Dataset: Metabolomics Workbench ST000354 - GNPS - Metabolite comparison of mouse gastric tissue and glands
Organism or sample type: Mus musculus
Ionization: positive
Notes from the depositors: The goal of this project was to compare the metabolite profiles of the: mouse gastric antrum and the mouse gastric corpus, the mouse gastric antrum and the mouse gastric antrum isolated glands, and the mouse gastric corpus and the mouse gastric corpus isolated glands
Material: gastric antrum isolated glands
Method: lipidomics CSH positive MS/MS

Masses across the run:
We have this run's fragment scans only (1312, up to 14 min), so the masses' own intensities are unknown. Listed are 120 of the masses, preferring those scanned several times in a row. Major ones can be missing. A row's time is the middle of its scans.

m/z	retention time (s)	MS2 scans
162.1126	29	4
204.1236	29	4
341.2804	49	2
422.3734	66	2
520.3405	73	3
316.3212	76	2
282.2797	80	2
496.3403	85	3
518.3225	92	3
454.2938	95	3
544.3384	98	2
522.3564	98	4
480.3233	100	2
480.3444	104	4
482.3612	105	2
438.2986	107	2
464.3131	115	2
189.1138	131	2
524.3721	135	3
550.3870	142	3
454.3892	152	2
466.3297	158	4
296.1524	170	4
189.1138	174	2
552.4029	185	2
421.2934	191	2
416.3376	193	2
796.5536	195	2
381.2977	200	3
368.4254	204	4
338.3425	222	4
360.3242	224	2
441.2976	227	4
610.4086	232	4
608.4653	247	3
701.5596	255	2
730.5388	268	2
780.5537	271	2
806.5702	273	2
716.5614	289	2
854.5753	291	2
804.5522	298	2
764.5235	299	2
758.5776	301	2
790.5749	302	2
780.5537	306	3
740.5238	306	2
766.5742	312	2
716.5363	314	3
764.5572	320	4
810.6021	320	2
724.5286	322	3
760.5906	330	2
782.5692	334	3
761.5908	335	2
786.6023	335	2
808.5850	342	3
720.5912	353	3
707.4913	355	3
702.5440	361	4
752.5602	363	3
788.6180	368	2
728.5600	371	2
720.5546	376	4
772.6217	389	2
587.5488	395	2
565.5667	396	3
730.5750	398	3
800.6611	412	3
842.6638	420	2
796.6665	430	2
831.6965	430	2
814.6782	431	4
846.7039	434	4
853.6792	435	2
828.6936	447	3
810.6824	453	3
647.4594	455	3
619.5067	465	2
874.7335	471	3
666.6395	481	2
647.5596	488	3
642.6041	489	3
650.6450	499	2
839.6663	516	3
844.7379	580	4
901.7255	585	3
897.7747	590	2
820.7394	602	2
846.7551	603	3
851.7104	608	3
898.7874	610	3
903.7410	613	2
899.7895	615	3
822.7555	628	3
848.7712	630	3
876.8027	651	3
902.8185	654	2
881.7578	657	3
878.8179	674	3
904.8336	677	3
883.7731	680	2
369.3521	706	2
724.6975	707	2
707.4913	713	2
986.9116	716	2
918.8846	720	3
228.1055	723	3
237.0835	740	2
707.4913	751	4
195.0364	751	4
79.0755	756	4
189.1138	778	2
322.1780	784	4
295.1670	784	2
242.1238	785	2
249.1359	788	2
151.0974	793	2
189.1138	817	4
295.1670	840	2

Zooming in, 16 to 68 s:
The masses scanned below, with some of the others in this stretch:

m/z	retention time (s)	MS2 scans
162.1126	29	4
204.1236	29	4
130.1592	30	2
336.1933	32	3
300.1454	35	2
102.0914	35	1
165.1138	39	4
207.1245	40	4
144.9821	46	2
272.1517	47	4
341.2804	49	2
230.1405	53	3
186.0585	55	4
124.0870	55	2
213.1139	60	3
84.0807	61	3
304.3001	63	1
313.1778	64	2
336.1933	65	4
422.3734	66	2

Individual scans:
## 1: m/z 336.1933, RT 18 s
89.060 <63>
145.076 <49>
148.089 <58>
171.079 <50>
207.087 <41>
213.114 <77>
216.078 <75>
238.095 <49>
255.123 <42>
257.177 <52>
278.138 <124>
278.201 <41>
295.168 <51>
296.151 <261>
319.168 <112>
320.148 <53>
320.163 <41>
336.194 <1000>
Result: By mass alone: 145.076 C9H9N2+, 89.060 C4H9O2+. Often a marker: 89.060 (polyethylene glycol unit); isomers are possible.

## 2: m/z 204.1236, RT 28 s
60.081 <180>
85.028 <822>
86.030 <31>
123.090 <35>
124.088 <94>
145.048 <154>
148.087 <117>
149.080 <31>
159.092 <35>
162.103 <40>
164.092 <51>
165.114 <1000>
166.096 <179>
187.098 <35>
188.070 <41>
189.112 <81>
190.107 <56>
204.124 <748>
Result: The ion is C9H18NO4+.

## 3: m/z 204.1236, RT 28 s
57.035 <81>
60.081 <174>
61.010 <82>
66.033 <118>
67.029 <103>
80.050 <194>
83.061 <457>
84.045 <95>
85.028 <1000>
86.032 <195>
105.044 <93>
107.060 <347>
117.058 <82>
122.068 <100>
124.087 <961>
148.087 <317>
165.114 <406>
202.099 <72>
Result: Best ion formula, uncertain: C9H18NO4+.

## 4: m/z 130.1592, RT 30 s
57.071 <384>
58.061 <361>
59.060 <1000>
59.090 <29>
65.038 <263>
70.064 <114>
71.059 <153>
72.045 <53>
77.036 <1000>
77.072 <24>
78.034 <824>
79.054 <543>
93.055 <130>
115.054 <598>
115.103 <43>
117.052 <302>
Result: Best ion formula, uncertain: C8H20N+. Some main peaks are unassigned, so the spectrum may be mixed.

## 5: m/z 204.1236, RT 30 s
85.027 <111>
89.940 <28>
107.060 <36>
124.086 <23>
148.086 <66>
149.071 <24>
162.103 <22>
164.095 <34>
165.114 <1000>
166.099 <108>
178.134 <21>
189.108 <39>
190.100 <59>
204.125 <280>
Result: The ion is C9H18NO4+. A better scan would help confirm this. Some main peaks are unassigned, so the spectrum may be mixed.

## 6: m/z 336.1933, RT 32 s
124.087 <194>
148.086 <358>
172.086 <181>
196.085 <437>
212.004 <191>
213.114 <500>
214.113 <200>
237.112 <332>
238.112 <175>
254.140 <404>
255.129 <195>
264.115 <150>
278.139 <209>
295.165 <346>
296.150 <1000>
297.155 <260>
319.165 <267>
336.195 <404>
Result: Losses from the precursor: NH3 to 319.165. By mass alone: 148.086 C8H10N3+, 124.087 C6H10N3+.

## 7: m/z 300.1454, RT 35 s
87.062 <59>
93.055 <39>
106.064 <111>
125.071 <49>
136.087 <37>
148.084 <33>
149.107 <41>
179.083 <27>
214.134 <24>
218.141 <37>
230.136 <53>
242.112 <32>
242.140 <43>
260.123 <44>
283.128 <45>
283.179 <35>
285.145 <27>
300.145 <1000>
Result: By mass alone: 149.107 C9H13N2+, 136.087 C7H10N3+, 125.071 C6H9N2O+.

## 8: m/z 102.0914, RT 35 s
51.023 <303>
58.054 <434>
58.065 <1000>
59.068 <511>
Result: The ion is C5H12NO+. (p = 1.00).
Peak assignments: 58.065 = C3H8N+ (loss of C2H4O) | 51.023 = C4H3+

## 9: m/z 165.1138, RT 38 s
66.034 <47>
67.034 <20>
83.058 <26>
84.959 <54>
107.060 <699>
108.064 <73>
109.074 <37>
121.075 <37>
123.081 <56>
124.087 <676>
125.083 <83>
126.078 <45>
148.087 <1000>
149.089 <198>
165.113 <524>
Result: The ion is C8H13N4+. (p = 1.00).
Peak assignments: 165.113 = precursor | 148.087 = C8H10N3+ (loss of NH3) | 125.083 = C5H9N4+ (loss of C3H4) | 124.087 = C6H10N3+ (loss of C2H3N) | 107.060 = C6H7N2+ (loss of C2H6N2) | 66.034 = C4H4N+ (loss of C4H9N3)

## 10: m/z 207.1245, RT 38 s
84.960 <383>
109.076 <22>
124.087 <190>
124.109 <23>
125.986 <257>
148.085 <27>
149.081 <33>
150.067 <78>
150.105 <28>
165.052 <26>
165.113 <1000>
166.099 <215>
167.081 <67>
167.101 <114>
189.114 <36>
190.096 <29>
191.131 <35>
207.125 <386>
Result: Best ion formula, uncertain: C10H15N4O+. A better scan would help confirm this. (p = 0.89).
Peak assignments: 207.125 = precursor | 165.113 = C8H13N4+ (loss of C2H2O) | 150.067 = C7H8N3O+ (loss of C3H7N) | 124.087 = C6H10N3+ (loss of C4H5NO)

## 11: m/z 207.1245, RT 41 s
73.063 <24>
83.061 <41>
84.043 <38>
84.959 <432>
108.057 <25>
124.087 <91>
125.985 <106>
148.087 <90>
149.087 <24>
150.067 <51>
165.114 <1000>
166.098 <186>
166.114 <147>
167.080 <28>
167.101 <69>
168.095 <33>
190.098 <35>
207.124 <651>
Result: C10H15N4O+; most likely C10H14N4O as [M+H]+. No structure assigned. (p = 0.85).
Peak assignments: 207.124 = precursor | 166.098 = C8H12N3O+ (loss of C2H3N) | 165.114 = C8H13N4+ (loss of C2H2O) | 148.087 = C8H10N3+ (loss of C2H5NO) | 124.087 = C6H10N3+ (loss of C4H5NO) | 83.061 = C4H7N2+

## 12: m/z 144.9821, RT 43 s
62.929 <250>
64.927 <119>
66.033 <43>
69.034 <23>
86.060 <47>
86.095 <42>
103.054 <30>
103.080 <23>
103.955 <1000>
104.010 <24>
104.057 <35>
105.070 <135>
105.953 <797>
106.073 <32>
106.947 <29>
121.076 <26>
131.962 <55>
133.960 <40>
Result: Likely inorganic or metal-containing ion. (p = 0.80)

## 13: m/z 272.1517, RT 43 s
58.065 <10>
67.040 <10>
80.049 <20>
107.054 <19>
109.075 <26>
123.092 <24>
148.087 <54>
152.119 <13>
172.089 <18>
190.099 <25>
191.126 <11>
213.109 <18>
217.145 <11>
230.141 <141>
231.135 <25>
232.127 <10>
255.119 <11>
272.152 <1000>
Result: Losses from the precursor: C2H2O to 230.141. By mass alone: 123.092 C7H11N2+, 109.075 C6H9N2+, 80.049 C5H6N+, 58.065 C3H8N+.

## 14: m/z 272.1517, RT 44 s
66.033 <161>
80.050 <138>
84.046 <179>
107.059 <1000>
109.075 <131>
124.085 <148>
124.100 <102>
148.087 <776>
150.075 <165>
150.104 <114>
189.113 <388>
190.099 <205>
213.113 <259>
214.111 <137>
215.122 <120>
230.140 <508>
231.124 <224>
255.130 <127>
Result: Losses from the precursor: C2H2O to 230.140. By mass alone: 148.087 C8H10N3+, 80.050 C5H6N+.

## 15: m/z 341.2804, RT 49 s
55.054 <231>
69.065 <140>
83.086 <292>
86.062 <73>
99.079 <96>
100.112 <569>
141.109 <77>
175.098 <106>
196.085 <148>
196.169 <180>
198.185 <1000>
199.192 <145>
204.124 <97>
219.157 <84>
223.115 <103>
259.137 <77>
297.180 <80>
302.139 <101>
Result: Tentatively CUDA (internal standard), O=C(O)CCCCCCCCCCCNC(=O)NC1CCCCC1 or a related isomer (C19H36N2O3, [M+H]+). (p = 0.52).
Peak assignments: 198.185 = C12H24NO+ | 196.169 = C12H22NO+ | 175.098 = C11H13NO+• | 100.112 = C6H14N+ | 99.079 = C6H11O+ | 83.086 = C6H11+ | 55.054 = C4H7+

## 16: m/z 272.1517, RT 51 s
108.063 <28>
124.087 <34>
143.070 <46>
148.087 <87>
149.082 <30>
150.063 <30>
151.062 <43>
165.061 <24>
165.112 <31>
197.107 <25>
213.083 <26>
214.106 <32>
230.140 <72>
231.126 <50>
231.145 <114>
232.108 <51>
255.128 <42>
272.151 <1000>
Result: Losses from the precursor: C2H2O to 230.140. By mass alone: 149.082 C7H9N4+, 124.087 C6H10N3+.

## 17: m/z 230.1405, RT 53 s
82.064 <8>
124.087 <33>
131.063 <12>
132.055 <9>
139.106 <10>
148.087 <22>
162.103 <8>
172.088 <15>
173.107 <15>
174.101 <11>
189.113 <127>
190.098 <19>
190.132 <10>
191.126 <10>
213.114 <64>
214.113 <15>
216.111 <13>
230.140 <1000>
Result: The ion is C12H16N5+. (p = 0.91).
Peak assignments: 230.140 = precursor | 213.114 = C12H13N4+ (loss of NH3) | 189.113 = C10H13N4+ (loss of C2H3N) | 173.107 = C11H13N2+ (loss of CH3N3) | 172.088 = C10H10N3+ (loss of C2H6N2) | 148.087 = C8H10N3+ (loss of C4H6N2) | 132.055 = C7H6N3+ (loss of C5H10N2) | 124.087 = C6H10N3+ | 82.064 = C5H8N+

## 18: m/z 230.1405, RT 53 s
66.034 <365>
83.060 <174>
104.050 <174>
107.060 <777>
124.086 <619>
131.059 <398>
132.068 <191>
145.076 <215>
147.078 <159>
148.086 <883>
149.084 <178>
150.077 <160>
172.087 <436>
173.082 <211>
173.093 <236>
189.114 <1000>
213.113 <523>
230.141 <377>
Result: Best ion formula, uncertain: C12H16N5+. (p = 0.54).
Peak assignments: 230.141 = precursor | 213.113 = C12H13N4+ (loss of NH3) | 189.114 = C10H13N4+ (loss of C2H3N) | 173.082 = C9H9N4+ (loss of C3H7N) | 172.087 = C10H10N3+ (loss of C2H6N2) | 150.077 = C6H8N5+ (loss of C6H8) | 148.086 = C8H10N3+ (loss of C4H6N2) | 147.078 = C8H9N3+• | 145.076 = C9H9N2+ (loss of C3H7N3) | 132.068 = C8H8N2+• | 131.059 = C8H7N2+ (loss of C4H9N3) | 124.086 = C6H10N3+ | 107.060 = C6H7N2+ | 104.050 = C7H6N+ | 83.060 = C4H7N2+ | 66.034 = C4H4N+

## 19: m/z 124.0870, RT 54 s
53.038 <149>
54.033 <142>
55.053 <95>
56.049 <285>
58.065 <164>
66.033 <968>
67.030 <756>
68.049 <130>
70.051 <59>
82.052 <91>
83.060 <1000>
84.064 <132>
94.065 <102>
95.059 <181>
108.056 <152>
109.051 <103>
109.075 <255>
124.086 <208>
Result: The ion is C6H10N3+. (p = 1.00). Likely class: Diazines.
Peak assignments: 124.086 = precursor | 108.056 = C5H6N3+ (loss of CH4) | 83.060 = C4H7N2+ (loss of C2H3N) | 68.049 = C4H6N+ (loss of C2H4N2) | 66.033 = C4H4N+ (loss of C2H6N2) | 58.065 = C3H8N+ (loss of C3H2N2) | 56.049 = C3H6N+ (loss of C3H4N2) | 55.053 = C4H7+ (loss of C2H3N3) | 54.033 = C3H4N+ (loss of C3H6N2) | 53.038 = C4H5+ (loss of C2H5N3)

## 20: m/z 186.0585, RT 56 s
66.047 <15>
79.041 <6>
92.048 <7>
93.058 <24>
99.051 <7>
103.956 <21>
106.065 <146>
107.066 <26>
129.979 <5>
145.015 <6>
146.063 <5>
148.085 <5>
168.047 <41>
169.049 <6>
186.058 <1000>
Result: C8H12NO2S+; most likely C8H11NO2S as [M+H]+. No structure assigned. (p = 0.93). Likely class: Pyridines and derivatives. A better scan would help confirm this.
Peak assignments: 186.058 = precursor | 168.047 = C8H10NOS+ (loss of H2O) | 106.065 = C7H8N+ (loss of CH4O2S) | 93.058 = C6H7N+•

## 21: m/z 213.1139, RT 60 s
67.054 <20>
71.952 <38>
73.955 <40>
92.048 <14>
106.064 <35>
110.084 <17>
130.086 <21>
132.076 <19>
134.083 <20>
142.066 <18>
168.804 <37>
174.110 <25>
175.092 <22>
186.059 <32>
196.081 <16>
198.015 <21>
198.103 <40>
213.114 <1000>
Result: Best ion formula, uncertain: C12H13N4+. A better scan would help confirm this.

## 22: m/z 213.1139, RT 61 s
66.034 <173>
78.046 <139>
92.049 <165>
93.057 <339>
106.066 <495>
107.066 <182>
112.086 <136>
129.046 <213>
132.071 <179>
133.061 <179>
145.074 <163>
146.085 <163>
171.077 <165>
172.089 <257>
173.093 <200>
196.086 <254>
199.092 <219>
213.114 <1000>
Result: Best ion formula, uncertain: C12H13N4+.

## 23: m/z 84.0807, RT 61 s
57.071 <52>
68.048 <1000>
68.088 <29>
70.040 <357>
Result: The ion is C5H10N+. A better scan would help confirm this.

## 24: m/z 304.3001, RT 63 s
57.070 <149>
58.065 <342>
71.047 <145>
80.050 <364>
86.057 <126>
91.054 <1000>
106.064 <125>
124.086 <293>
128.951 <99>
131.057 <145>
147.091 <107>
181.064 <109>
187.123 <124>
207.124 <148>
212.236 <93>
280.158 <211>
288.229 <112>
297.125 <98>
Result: The ion is C21H38N+. (p = 1.00).
Peak assignments: 212.236 = C14H30N+ (loss of C7H8) | 91.054 = C7H7+ | 80.050 = C5H6N+ | 58.065 = C3H8N+ | 57.070 = C4H9+

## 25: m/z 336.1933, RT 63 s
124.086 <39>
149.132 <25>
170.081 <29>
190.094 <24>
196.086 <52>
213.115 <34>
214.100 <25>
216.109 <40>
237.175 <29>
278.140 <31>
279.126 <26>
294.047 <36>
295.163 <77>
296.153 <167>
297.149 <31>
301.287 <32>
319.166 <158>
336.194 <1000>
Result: Losses from the precursor: NH3 to 319.166. By mass alone: 170.081 C8H12NO3+, 149.132 C11H17+, 124.086 C6H10N3+.

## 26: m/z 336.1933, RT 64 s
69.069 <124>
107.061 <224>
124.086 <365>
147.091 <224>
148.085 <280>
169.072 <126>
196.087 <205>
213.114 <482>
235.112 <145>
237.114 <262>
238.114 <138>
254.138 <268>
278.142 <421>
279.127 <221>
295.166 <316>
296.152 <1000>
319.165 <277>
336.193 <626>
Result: Losses from the precursor: NH3 to 319.165. By mass alone: 107.061 C6H7N2+.

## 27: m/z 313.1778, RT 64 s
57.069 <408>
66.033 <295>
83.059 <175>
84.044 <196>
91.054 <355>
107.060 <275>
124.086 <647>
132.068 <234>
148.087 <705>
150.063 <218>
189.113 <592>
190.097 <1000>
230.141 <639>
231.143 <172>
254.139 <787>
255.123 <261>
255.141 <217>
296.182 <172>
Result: By mass alone: 148.087 C8H10N3+, 124.086 C6H10N3+, 107.060 C6H7N2+, 91.054 C7H7+, 84.044 C4H6NO+, 66.033 C4H4N+. Often a marker: 91.054 (benzyl or tropylium), 84.044 (glutamate or glutamine fragment); isomers are possible.

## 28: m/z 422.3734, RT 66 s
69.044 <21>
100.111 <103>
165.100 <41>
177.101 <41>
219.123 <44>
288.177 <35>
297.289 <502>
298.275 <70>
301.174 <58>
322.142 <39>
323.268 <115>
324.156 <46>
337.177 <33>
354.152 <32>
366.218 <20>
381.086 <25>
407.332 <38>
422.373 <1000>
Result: Formula candidates: C25H48N3O2+ 0.08.

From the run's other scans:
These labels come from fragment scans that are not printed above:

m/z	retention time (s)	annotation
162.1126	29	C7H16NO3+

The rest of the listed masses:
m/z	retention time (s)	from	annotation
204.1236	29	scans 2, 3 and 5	probably C9H18NO4+
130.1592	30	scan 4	tentatively C8H20N+ (the spectrum may be mixed)
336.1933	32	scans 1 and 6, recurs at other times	unassigned (perhaps background, or a peak's tail)
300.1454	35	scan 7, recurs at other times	unassigned (perhaps background, or a peak's tail)
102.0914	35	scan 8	C5H12NO+
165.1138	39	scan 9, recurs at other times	C8H13N4+ (perhaps background, or a peak's tail)
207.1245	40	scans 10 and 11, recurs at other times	probably C10H14N4O [M+H]+ (perhaps background, or a peak's tail)
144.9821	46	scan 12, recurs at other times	probably an inorganic or metal-containing ion (perhaps background, or a peak's tail)
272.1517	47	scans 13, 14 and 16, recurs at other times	unassigned (perhaps background, or a peak's tail)
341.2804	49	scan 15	tentatively CUDA (internal standard) or an isomer, C19H36N2O3 [M+H]+, often an added standard
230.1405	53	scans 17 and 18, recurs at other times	C12H16N5+ (perhaps background, or a peak's tail)
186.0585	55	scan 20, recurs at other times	probably C8H11NO2S [M+H]+ (perhaps background, or a peak's tail)
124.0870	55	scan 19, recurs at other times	C6H10N3+ (perhaps background, or a peak's tail)
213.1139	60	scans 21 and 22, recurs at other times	tentatively C12H13N4+ (perhaps background, or a peak's tail)
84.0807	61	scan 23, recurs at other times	probably C5H10N+ (perhaps background, or a peak's tail)
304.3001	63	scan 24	C21H38N+
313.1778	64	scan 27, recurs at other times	unassigned (perhaps background, or a peak's tail)
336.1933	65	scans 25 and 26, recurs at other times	unassigned (perhaps background, or a peak's tail)
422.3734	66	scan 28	unassigned